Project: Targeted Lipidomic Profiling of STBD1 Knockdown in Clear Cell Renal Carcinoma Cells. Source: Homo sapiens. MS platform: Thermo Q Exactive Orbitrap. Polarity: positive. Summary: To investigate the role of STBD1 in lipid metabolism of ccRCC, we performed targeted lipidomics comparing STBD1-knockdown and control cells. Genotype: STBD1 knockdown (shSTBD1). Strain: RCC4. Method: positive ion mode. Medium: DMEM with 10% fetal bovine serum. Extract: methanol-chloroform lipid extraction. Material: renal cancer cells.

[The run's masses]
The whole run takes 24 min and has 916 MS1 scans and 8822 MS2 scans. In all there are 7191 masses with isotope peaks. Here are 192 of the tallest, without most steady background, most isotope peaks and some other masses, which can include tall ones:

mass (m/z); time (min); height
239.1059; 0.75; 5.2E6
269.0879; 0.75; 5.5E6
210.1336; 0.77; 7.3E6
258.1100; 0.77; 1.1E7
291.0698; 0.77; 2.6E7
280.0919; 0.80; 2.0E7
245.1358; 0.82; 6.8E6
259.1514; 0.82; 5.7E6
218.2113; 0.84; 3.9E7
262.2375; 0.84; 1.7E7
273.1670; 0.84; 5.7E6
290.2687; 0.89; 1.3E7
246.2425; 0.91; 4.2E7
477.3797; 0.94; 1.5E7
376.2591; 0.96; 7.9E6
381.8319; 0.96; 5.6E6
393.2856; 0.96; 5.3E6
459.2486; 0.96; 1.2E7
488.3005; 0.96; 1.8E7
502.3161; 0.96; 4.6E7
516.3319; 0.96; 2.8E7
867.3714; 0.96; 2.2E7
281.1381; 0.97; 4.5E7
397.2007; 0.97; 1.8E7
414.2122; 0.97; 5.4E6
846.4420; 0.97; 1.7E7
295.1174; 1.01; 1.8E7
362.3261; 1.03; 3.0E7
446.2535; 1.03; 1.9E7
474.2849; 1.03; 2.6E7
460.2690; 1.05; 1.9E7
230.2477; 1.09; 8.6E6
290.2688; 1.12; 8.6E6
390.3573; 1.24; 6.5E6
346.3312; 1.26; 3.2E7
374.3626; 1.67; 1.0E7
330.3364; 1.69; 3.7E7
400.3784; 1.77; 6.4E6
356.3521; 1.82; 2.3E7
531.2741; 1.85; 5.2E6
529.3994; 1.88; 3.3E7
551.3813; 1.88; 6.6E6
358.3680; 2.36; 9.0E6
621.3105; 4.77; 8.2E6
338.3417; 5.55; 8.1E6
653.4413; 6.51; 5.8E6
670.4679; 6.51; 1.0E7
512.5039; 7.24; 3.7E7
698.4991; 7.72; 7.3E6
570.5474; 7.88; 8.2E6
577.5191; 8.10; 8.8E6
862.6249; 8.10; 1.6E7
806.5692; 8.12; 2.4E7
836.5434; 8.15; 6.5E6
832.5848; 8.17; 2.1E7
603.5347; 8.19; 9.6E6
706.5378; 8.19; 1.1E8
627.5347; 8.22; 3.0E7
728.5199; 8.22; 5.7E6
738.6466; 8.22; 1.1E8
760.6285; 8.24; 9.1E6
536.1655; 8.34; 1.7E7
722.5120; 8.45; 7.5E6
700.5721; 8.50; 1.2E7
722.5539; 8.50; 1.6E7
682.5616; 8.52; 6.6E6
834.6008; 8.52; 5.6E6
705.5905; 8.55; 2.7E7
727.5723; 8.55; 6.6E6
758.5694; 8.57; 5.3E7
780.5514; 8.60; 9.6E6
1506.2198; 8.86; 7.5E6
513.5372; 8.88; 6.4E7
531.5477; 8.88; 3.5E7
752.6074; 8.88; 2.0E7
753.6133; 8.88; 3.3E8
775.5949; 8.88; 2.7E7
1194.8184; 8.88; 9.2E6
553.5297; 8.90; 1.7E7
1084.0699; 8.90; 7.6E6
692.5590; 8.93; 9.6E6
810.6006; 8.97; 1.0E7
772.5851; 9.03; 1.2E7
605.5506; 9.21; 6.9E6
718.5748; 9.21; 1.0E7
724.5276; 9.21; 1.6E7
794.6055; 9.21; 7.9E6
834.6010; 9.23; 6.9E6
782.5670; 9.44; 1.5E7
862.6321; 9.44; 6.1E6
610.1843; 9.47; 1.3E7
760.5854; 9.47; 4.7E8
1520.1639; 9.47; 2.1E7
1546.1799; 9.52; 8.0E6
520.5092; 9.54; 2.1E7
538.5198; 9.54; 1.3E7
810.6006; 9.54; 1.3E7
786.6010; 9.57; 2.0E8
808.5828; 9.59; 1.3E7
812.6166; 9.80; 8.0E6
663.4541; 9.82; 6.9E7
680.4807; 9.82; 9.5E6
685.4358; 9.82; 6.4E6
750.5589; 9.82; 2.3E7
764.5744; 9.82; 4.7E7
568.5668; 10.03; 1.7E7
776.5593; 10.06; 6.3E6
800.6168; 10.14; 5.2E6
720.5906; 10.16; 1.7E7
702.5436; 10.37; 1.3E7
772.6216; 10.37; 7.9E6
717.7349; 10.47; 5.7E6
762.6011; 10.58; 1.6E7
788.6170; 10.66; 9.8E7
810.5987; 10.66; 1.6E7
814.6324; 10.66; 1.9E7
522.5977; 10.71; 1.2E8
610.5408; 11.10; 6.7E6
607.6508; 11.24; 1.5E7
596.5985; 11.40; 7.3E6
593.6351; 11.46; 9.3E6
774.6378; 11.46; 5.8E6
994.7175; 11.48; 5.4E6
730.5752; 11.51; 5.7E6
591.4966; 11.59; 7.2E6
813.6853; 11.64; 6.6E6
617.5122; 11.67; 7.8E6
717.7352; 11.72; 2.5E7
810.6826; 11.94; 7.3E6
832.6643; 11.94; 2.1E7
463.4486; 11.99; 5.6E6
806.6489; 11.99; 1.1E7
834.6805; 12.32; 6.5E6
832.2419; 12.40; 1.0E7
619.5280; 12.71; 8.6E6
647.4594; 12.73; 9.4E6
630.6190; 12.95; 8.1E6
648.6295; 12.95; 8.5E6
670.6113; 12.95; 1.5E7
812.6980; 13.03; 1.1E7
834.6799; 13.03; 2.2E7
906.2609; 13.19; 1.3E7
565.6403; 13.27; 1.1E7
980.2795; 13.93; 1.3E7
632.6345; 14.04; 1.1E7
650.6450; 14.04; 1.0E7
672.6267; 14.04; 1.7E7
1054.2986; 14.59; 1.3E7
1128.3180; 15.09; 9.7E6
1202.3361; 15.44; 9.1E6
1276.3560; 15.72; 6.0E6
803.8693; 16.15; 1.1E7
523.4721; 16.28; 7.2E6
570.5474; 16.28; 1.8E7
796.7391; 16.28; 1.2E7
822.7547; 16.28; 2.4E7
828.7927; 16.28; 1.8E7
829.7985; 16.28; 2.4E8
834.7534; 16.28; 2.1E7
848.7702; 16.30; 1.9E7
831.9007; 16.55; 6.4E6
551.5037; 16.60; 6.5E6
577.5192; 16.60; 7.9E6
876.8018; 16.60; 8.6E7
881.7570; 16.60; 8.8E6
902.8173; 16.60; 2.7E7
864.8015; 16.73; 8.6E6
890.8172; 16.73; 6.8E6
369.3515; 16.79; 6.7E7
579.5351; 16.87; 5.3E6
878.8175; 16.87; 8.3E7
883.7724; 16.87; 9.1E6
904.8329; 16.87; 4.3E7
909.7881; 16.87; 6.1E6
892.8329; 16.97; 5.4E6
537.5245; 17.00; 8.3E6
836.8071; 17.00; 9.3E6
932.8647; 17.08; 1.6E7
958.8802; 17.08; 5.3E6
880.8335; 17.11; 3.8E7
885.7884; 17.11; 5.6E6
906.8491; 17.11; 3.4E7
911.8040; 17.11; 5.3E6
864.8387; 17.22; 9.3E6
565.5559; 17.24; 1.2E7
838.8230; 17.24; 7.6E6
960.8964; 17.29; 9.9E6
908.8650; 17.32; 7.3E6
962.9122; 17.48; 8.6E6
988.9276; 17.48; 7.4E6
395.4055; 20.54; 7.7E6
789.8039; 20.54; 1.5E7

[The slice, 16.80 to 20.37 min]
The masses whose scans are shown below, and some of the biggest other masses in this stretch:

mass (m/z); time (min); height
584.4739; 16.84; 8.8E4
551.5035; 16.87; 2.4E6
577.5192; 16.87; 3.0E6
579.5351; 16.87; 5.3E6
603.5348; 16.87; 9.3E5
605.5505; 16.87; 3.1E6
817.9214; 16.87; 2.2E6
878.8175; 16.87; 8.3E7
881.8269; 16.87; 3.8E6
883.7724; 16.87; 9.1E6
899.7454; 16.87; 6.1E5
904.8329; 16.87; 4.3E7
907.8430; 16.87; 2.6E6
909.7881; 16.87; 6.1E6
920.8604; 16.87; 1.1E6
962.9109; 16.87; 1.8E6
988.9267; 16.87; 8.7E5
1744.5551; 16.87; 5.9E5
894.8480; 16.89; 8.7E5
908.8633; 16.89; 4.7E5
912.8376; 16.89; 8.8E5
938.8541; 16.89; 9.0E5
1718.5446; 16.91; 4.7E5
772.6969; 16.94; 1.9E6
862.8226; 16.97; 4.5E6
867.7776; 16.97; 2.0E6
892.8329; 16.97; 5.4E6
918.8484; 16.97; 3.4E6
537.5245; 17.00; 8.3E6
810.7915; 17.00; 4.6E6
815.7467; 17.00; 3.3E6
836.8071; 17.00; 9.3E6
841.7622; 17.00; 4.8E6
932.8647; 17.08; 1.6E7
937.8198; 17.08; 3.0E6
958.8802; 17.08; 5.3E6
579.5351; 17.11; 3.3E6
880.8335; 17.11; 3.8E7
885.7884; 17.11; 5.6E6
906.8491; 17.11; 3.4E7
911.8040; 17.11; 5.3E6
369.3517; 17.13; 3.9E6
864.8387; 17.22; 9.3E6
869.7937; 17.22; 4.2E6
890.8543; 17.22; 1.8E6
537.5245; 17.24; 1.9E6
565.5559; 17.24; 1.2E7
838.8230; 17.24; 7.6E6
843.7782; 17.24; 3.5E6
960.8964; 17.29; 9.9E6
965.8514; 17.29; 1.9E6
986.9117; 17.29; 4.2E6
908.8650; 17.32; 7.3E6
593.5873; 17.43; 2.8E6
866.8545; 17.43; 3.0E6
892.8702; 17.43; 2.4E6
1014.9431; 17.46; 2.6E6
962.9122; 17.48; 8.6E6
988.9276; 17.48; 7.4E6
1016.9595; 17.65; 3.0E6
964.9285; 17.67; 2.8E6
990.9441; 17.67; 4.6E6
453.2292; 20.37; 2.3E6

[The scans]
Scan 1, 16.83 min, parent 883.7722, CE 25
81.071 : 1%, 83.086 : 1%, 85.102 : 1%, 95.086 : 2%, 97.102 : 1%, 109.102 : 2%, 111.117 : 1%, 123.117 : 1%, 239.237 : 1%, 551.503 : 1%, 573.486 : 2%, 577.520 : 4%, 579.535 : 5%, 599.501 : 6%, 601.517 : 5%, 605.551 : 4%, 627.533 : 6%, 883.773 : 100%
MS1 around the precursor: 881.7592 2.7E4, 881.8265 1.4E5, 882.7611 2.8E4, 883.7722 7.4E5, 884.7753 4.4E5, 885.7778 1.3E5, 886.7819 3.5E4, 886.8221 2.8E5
Ion formula C55H104NaO6+; adduct and structure open. Estimated probability 0.98. Class: Glycerolipids.
Annotated peaks: 81.071 C6H9+ | 83.086 C6H11+ | 85.102 C6H13+ | 95.086 C7H11+ | 97.102 C7H13+ | 109.102 C8H13+ | 111.117 C8H15+ | 123.117 C9H15+ | 239.237 C16H31O+ | 551.503 C33H68NaO4+ | 577.520 C35H70NaO4+ | 579.535 C35H72NaO4+ | 605.551 C37H74NaO4+ | 883.773 C55H104NaO6+ (precursor)

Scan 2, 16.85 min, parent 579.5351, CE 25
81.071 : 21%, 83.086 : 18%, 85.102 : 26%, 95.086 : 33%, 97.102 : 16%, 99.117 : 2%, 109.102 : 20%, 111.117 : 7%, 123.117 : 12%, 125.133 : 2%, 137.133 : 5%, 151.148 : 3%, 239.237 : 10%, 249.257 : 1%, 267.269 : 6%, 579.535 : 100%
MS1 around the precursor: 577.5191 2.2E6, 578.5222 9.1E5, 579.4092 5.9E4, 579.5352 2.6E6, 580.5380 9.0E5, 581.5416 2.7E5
Comes out with scan 1, whose fragments include this mass, so it may be a piece broken off in the ion source. From this scan alone: Ion formula C37H71O4+; adduct and structure open. Estimated probability 0.99. Class: Glycerolipids.
Annotated peaks: 81.071 C6H9+ | 83.086 C6H11+ | 85.102 C6H13+ | 95.086 C7H11+ | 97.102 C7H13+ | 99.117 C7H15+ | 109.102 C8H13+ | 111.117 C8H15+ | 123.117 C9H15+ | 125.133 C9H17+ | 137.133 C10H17+ | 151.148 C11H19+ | 579.535 C37H71O4+ (precursor)

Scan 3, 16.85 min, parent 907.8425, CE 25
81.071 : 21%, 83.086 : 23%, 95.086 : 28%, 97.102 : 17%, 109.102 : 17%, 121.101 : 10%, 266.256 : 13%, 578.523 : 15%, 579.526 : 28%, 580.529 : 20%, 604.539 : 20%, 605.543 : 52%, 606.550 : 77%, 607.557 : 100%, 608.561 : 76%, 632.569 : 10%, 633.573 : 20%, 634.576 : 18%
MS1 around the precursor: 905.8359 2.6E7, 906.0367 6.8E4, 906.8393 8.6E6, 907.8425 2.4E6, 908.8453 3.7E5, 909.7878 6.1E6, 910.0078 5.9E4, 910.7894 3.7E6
Ion formula C56H111N2O6+; adduct and structure open. This ion alone may not settle the call. Estimated probability 0.95.
Annotated peaks: 81.071 C6H9+ | 83.086 C6H11+ | 95.086 C7H11+ | 97.102 C7H13+ | 109.102 C8H13+ | 121.101 C9H13+ | 605.543 C38H71NO4+• | 606.550 C38H72NO4+ | 633.573 C40H75NO4+•

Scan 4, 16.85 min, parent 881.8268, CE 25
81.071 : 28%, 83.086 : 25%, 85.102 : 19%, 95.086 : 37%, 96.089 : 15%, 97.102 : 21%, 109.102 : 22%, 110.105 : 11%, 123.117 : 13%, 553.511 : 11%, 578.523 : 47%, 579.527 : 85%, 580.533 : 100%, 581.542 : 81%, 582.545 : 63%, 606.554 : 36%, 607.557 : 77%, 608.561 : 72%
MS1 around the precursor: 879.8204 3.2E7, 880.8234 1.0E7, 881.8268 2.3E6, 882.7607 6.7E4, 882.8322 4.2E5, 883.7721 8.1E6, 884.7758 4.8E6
Ion formula C54H109N2O6+; adduct and structure open. This ion alone may not settle the call. Estimated probability 0.95.
Annotated peaks: 81.071 C6H9+ | 83.086 C6H11+ | 85.102 C6H13+ | 95.086 C7H11+ | 97.102 C7H13+ | 109.102 C8H13+ | 123.117 C9H15+ | 580.533 C36H70NO4+

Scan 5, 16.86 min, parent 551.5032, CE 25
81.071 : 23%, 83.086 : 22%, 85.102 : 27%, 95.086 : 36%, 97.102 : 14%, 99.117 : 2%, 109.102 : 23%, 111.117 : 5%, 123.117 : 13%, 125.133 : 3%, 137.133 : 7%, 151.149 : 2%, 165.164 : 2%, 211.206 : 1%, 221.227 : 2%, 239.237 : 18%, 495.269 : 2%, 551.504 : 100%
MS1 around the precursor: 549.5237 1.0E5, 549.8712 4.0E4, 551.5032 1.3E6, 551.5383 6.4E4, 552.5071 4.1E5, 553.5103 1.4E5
Elutes with scan 1, whose fragments include this mass, so it may be a piece formed before the scan. Without that clue: Best ion formula, uncertain: C35H67O4+. Estimated probability 0.70. Class: Glycerolipids.
Annotated peaks: 81.071 C6H9+ | 83.086 C6H11+ | 85.102 C6H13+ | 95.086 C7H11+ | 97.102 C7H13+ | 99.117 C7H15+ | 109.102 C8H13+ | 111.117 C8H15+ | 123.117 C9H15+ | 125.133 C9H17+ | 137.133 C10H17+ | 151.149 C11H19+ | 165.164 C12H21+ | 211.206 C14H27O+ | 221.227 C16H29+ | 551.504 C35H67O4+ (precursor)

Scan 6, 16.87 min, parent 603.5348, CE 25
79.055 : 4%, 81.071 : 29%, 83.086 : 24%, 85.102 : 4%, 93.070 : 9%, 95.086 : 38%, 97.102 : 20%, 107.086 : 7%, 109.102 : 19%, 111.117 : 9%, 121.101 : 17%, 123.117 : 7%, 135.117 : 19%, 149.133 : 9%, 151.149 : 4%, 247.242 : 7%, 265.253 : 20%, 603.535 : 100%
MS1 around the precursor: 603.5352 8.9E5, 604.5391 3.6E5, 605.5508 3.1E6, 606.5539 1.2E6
Ion formula C39H71O4+; adduct and structure open. Estimated probability 1.00. Class: Glycerolipids.
Annotated peaks: 79.055 C6H7+ | 81.071 C6H9+ | 83.086 C6H11+ | 85.102 C6H13+ | 93.070 C7H9+ | 95.086 C7H11+ | 97.102 C7H13+ | 107.086 C8H11+ | 109.102 C8H13+ | 111.117 C8H15+ | 121.101 C9H13+ | 123.117 C9H15+ | 135.117 C10H15+ | 149.133 C11H17+ | 151.149 C11H19+ | 603.535 C39H71O4+ (precursor)

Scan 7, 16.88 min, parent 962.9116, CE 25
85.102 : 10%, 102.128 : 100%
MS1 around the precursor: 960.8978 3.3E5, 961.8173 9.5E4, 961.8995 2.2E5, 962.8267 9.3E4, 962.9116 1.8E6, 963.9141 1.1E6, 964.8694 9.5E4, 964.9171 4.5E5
Ion formula C61H120NO6+; adduct and structure open. Estimated probability 0.99. Class: Glycerolipids.
Annotated peaks: 85.102 C6H13+

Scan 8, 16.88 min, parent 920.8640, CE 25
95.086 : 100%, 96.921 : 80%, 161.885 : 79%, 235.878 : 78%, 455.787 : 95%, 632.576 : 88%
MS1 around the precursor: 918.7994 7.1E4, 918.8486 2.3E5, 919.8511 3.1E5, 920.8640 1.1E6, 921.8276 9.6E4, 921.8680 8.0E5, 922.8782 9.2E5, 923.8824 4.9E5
Best ion formula, uncertain: C58H114NO6+.

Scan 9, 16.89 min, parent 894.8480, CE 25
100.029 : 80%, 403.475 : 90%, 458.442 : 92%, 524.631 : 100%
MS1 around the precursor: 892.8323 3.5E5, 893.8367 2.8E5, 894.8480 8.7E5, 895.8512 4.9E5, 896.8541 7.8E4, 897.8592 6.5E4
Best ion formula, uncertain: C56H112NO6+. Much of the strong signal is not assigned to this ion.

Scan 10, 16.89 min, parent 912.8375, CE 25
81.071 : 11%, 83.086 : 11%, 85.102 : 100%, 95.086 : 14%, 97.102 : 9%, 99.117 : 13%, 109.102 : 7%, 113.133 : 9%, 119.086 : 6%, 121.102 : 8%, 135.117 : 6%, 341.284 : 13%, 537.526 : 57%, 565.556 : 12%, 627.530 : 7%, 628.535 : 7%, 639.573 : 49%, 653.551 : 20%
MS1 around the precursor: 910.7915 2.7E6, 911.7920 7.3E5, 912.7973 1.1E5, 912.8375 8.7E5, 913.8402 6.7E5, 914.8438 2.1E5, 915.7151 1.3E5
Likely formula C59H106O5 ([M+NH4]+, ion C59H110NO5+). Estimated probability 0.92. Class: Glycerolipids.
Annotated peaks: 81.071 C6H9+ | 83.086 C6H11+ | 85.102 C6H13+ | 95.086 C7H11+ | 97.102 C7H13+ | 99.117 C7H15+ | 109.102 C8H13+ | 113.133 C8H17+ | 119.086 C9H11+ | 121.102 C9H13+ | 135.117 C10H15+ | 537.526 C35H69O3+ | 628.535 C40H70NO4+ | 639.573 C43H75O3+

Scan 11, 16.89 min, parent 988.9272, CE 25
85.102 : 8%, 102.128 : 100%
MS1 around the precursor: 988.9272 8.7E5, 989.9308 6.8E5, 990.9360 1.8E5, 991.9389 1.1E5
Best ion formula, uncertain: C63H122NO6+. Estimated probability 0.89. Class: Glycerolipids.
Annotated peaks: 85.102 C6H13+

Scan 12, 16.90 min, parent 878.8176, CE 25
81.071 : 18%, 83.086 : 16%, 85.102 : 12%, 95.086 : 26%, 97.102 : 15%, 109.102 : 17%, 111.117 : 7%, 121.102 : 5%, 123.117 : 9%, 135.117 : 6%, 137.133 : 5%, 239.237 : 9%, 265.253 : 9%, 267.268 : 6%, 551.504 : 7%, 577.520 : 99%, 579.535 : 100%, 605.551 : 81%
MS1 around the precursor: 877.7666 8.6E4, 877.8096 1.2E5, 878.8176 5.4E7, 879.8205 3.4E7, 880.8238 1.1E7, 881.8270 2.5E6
Comes out with scan 1, and the two masses fit one molecule, C55H104O6, as [M+Na]+ there and [M+NH4]+ here. Level 3: TG 52:1 | C55H104O6 | [M+NH4]+.
Annotated peaks: 81.071 C6H9+ | 83.086 C6H11+ | 85.102 C6H13+ | 95.086 C7H11+ | 97.102 C7H13+ | 109.102 C8H13+ | 111.117 C8H15+ | 121.102 C9H13+ | 123.117 C9H15+ | 135.117 C10H15+ | 137.133 C10H17+

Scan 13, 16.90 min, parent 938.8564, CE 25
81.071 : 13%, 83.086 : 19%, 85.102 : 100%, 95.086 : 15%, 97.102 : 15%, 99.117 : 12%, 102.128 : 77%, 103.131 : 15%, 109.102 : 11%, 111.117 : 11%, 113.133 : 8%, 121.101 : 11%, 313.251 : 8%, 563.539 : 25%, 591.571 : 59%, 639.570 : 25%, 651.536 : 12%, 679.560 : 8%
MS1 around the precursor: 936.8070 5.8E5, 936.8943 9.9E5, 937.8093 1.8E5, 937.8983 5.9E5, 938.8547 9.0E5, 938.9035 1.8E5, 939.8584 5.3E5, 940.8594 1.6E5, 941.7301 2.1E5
Best ion formula, uncertain: C61H112NO5+. Estimated probability 0.89.
Annotated peaks: 81.071 C6H9+ | 83.086 C6H11+ | 85.102 C6H13+ | 95.086 C7H11+ | 97.102 C7H13+ | 99.117 C7H15+ | 109.102 C8H13+ | 111.117 C8H15+ | 113.133 C8H17+ | 121.101 C9H13+

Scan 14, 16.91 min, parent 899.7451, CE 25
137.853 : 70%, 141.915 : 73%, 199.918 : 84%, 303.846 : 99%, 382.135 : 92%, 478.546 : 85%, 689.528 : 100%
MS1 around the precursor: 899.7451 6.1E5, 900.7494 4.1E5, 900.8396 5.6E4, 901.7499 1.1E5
Comes out with scan 12, and together they fit one molecule, C55H104O6, as [M+NH4]+ there and [M+K]+ here. The ion is then C55H104KO6+.

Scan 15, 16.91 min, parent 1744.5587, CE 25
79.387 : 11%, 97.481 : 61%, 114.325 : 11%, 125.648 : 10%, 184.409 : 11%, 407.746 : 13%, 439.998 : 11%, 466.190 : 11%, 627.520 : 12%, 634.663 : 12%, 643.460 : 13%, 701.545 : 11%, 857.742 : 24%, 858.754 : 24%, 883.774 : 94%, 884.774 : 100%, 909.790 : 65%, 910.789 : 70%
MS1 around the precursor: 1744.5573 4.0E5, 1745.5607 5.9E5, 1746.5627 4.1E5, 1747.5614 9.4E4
Elutes with scan 12, and the two masses fit one molecule, C55H104O6, as [M+NH4]+ there and [2M+Na]+ here. That would make the ion C110H208NaO12+.

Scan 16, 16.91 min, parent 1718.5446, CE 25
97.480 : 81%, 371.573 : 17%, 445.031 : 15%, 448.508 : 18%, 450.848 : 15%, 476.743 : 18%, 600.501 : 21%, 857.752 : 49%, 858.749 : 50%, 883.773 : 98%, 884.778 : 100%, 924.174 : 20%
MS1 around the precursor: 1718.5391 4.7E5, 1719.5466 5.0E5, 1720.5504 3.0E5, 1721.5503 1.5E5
Best ion formula, uncertain: C110H205O12+. This ion alone may not settle the call. Much of the strong signal is not assigned to this ion.

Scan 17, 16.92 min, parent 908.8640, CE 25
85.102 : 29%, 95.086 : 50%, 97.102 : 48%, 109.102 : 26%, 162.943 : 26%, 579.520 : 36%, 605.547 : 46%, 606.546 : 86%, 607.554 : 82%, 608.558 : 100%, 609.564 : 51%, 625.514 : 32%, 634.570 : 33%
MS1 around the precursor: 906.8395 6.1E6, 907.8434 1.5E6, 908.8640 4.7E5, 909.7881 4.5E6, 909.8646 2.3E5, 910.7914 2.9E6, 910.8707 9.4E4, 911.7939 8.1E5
Ion formula C57H114NO6+; adduct and structure open.

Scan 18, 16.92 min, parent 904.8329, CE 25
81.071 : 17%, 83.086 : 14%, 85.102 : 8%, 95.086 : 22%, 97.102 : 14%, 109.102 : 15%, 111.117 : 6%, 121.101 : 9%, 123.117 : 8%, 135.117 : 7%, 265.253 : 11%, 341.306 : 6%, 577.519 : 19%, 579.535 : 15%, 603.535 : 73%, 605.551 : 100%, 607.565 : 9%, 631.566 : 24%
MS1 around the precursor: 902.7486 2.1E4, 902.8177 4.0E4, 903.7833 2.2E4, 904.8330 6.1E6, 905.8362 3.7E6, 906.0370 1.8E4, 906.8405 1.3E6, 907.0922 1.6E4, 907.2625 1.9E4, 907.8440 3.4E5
Lipid: TG 54:2 (C57H106O6, [M+NH4]+). Sum composition; the individual chains are not resolved.
Annotated peaks: 81.071 C6H9+ | 83.086 C6H11+ | 85.102 C6H13+ | 95.086 C7H11+ | 97.102 C7H13+ | 109.102 C8H13+ | 111.117 C8H15+ | 121.101 C9H13+ | 123.117 C9H15+ | 135.117 C10H15+ | 341.306 C21H41O3+

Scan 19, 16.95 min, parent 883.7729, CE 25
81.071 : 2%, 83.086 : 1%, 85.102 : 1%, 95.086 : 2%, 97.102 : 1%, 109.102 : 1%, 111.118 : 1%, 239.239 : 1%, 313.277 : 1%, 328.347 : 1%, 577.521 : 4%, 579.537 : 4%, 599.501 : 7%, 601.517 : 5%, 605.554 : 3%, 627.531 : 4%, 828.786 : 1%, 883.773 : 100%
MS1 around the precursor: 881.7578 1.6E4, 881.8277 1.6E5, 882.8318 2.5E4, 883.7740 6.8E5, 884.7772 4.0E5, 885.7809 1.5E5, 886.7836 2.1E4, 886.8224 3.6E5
Appears at about the same time as scan 12, and together they fit one molecule, C55H104O6, as [M+NH4]+ there and [M+Na]+ here. The ion is then C55H104NaO6+.
Annotated peaks: 81.071 C6H9+ | 83.086 C6H11+ | 85.102 C6H13+ | 95.086 C7H11+ | 97.102 C7H13+ | 109.102 C8H13+ | 111.118 C8H15+ | 239.239 C16H31O+ | 605.554 C39H73O4+ | 883.773 C55H104NaO6+ (precursor)

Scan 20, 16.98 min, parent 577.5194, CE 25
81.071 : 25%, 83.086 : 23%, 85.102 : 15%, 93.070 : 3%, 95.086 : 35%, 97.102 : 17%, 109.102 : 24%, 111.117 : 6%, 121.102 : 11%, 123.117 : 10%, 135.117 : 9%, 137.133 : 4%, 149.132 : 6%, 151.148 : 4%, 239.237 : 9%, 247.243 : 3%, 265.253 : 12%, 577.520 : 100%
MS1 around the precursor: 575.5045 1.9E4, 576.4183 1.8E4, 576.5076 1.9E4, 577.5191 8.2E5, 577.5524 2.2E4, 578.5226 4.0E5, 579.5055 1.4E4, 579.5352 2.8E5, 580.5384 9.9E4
Ion formula C37H69O4+; adduct and structure open. Estimated probability 1.00. Class: Glycerolipids.
Annotated peaks: 81.071 C6H9+ | 83.086 C6H11+ | 85.102 C6H13+ | 93.070 C7H9+ | 95.086 C7H11+ | 97.102 C7H13+ | 109.102 C8H13+ | 111.117 C8H15+ | 121.102 C9H13+ | 123.117 C9H15+ | 135.117 C10H15+ | 137.133 C10H17+ | 149.132 C11H17+ | 151.148 C11H19+ | 239.237 C16H31O+ | 247.243 C18H31+ | 577.520 C37H69O4+ (precursor)

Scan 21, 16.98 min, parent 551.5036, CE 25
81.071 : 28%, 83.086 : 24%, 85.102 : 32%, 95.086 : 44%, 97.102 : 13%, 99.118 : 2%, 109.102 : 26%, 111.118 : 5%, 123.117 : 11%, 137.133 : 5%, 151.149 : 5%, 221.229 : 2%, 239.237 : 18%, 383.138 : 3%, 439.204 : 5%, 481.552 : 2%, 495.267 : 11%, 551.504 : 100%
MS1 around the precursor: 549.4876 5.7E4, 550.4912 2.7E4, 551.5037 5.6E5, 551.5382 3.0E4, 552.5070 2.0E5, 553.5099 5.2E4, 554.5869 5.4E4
Elutes with scan 1, which has this ion among its fragments, so it may be a piece formed before the scan. Without that clue: Ion formula C35H67O4+; adduct and structure open. Estimated probability 1.00. Class: Glycerolipids.
Annotated peaks: 81.071 C6H9+ | 83.086 C6H11+ | 85.102 C6H13+ | 95.086 C7H11+ | 97.102 C7H13+ | 99.118 C7H15+ | 109.102 C8H13+ | 111.118 C8H15+ | 123.117 C9H15+ | 137.133 C10H17+ | 151.149 C11H19+ | 551.504 C35H67O4+ (precursor)

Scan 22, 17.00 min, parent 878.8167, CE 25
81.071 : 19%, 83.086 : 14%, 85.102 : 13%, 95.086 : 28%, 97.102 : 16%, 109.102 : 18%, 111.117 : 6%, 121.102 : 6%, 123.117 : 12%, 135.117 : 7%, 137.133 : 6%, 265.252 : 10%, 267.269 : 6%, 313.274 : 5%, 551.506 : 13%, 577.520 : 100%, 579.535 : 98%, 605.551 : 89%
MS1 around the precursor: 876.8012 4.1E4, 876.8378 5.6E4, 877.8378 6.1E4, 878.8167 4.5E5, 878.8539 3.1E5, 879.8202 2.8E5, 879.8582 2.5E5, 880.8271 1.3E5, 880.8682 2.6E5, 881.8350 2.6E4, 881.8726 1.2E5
Elutes with scan 1, and the two masses fit one molecule, C55H104O6, as [M+Na]+ there and [M+NH4]+ here. Level 3: TG 52:1 | C55H104O6 | [M+NH4]+. Only the total of carbons and double bonds is known.
Annotated peaks: 81.071 C6H9+ | 83.086 C6H11+ | 85.102 C6H13+ | 95.086 C7H11+ | 97.102 C7H13+ | 109.102 C8H13+ | 111.117 C8H15+ | 121.102 C9H13+ | 123.117 C9H15+ | 135.117 C10H15+ | 137.133 C10H17+ | 267.269 C18H35O+ | 551.506 C35H67O4+ | 577.520 C37H69O4+ | 605.551 C39H73O4+

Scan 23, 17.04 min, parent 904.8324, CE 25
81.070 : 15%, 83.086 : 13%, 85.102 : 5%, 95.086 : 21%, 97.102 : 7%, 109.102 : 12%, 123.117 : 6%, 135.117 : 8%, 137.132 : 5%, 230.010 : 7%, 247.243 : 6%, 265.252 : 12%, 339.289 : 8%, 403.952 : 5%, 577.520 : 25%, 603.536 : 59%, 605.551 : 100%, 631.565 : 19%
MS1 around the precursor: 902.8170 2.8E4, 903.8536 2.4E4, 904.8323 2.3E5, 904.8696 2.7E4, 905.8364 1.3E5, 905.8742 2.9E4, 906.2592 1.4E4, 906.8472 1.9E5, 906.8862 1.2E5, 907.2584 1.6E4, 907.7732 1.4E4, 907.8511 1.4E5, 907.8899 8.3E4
Level 3: TG 54:2 | C57H106O6 | [M+NH4]+. Only the total of carbons and double bonds is known.
Annotated peaks: 81.070 C6H9+ | 83.086 C6H11+ | 85.102 C6H13+ | 95.086 C7H11+ | 97.102 C7H13+ | 109.102 C8H13+ | 123.117 C9H15+ | 135.117 C10H15+ | 137.132 C10H17+ | 247.243 C18H31+ | 577.520 C37H69O4+ | 603.536 C39H71O4+

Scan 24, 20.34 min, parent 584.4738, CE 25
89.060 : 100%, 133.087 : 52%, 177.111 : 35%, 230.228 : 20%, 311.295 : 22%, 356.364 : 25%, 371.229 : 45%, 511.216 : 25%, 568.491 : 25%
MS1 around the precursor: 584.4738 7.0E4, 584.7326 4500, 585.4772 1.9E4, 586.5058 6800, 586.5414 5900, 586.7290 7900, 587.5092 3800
[M+NH4]+ of C30H62O9; a weak lead is CCCCCCCCCCCCCCOCCOCCOCCOCCOCCOCCOCCOCCO or something close to it. Estimated probability 0.52. Class: Organooxygen compounds.
Candidates for C30H62O9 [M+NH4]+, with the chance of each: CCCCCCCCCCCCCCOCCOCCOCCOCCOCCOCCOCCOCCO: 0.34 | not listed: 0.66
Annotated peaks: 89.060 C4H9O2+ | 133.087 C6H13O3+ | 311.295 C20H39O2+ | 371.229 C16H35O9+

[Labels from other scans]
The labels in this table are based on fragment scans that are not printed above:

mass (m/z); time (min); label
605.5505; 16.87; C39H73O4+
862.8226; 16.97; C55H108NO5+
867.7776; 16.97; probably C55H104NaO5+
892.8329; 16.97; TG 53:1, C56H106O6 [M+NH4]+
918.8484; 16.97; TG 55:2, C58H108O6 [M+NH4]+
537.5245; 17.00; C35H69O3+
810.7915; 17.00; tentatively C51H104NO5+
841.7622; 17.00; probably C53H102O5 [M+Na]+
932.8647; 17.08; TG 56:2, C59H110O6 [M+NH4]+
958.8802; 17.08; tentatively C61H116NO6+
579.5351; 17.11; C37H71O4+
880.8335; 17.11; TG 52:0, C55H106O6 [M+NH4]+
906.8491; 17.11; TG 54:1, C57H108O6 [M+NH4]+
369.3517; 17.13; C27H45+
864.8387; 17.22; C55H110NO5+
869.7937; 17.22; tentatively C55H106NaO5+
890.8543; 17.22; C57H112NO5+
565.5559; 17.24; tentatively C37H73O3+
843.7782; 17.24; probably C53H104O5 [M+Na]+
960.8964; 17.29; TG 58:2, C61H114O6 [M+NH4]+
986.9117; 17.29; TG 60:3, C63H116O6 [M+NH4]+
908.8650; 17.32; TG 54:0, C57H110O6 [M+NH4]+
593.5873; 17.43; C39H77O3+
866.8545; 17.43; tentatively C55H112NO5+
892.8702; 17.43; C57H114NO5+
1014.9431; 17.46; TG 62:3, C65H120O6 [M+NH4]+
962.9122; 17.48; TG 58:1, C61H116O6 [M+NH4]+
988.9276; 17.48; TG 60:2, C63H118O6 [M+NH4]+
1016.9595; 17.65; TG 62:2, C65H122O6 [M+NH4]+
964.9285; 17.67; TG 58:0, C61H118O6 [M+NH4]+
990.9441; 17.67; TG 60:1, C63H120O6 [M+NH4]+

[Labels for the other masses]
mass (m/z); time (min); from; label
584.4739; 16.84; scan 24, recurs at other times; tentatively CCCCCCCCCCCCCCOCCOCCOCCOCCOCCOCCOCCOCCO or an isomer, C30H62O9 [M+NH4]+, usually a lab contaminant (perhaps background, or a peak's tail)
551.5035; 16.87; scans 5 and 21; tentatively C35H67O4+
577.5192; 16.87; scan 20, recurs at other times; C37H69O4+ (perhaps background, or a peak's tail)
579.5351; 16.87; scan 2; C37H71O4+
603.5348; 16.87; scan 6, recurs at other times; C39H71O4+ (perhaps background, or a peak's tail)
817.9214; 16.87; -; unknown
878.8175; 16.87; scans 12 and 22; TG 52:1, C55H104O6 [M+NH4]+
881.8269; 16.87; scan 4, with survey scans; probably an isotope peak of 878.8175, and not the ion that its scan alone suggests
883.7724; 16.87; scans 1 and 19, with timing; probably [M+Na]+ of the molecule that gives 878.8175 (TG 52:1)
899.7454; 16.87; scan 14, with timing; probably [M+K]+ of the molecule that gives 878.8175 (TG 52:1)
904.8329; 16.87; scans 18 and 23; TG 54:2, C57H106O6 [M+NH4]+
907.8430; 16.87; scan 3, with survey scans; probably an isotope peak of 904.8329, and not the ion that its scan alone suggests
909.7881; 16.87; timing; probably [M+Na]+ of the molecule that gives 904.8329 (TG 54:2)
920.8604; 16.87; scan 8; tentatively C58H114NO6+
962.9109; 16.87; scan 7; C61H120NO6+
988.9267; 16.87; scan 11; tentatively C63H122NO6+
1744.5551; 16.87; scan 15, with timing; probably [2M+Na]+ of the molecule that gives 878.8175 (TG 52:1)
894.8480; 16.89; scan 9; tentatively C56H112NO6+ (the spectrum may be mixed)
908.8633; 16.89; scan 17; probably C57H114NO6+
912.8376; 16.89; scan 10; probably C59H106O5 [M+NH4]+
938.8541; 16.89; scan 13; tentatively C61H112NO5+
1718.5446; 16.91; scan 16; tentatively C110H205O12+ (the spectrum may be mixed)
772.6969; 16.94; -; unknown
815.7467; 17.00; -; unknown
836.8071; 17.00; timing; probably [M+NH4]+ of the molecule that gives 841.7622 (C53H102O5)
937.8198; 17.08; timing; probably [M+Na]+ of the molecule that gives 932.8647 (TG 56:2)
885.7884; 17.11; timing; probably [M+Na]+ of the molecule that gives 880.8335 (TG 52:0)
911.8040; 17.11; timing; probably [M+Na]+ of the molecule that gives 906.8491 (TG 54:1)
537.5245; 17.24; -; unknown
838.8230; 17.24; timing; probably [M+NH4]+ of the molecule that gives 843.7782 (C53H104O5)
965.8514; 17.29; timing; probably [M+Na]+ of the molecule that gives 960.8964 (TG 58:2)
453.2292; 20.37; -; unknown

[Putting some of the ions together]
- At 16.87 min, 4 masses probably come from one molecule, TG 52:1 (C55H104O6): 878.8175 [M+NH4]+, 883.7724 [M+Na]+, 899.7454 [M+K]+ and 1744.5551 [2M+Na]+.
- At 16.87 min, 2 masses probably come from one molecule, TG 54:2 (C57H106O6): 904.8329 [M+NH4]+ and 909.7881 [M+Na]+.
- At 17.00 min, 2 masses probably come from one molecule, C53H102O5: 841.7622 [M+Na]+ and 836.8071 [M+NH4]+.
- At 17.08 min, 2 masses probably come from one molecule, TG 56:2 (C59H110O6): 932.8647 [M+NH4]+ and 937.8198 [M+Na]+.
- At 17.11 min, 2 masses probably come from one molecule, TG 52:0 (C55H106O6): 880.8335 [M+NH4]+ and 885.7884 [M+Na]+.
- At 17.11 min, 2 masses probably come from one molecule, TG 54:1 (C57H108O6): 906.8491 [M+NH4]+ and 911.8040 [M+Na]+.
- At 17.24 min, 2 masses probably come from one molecule, C53H104O5: 843.7782 [M+Na]+ and 838.8230 [M+NH4]+.
- At 17.29 min, 2 masses probably come from one molecule, TG 58:2 (C61H114O6): 960.8964 [M+NH4]+ and 965.8514 [M+Na]+.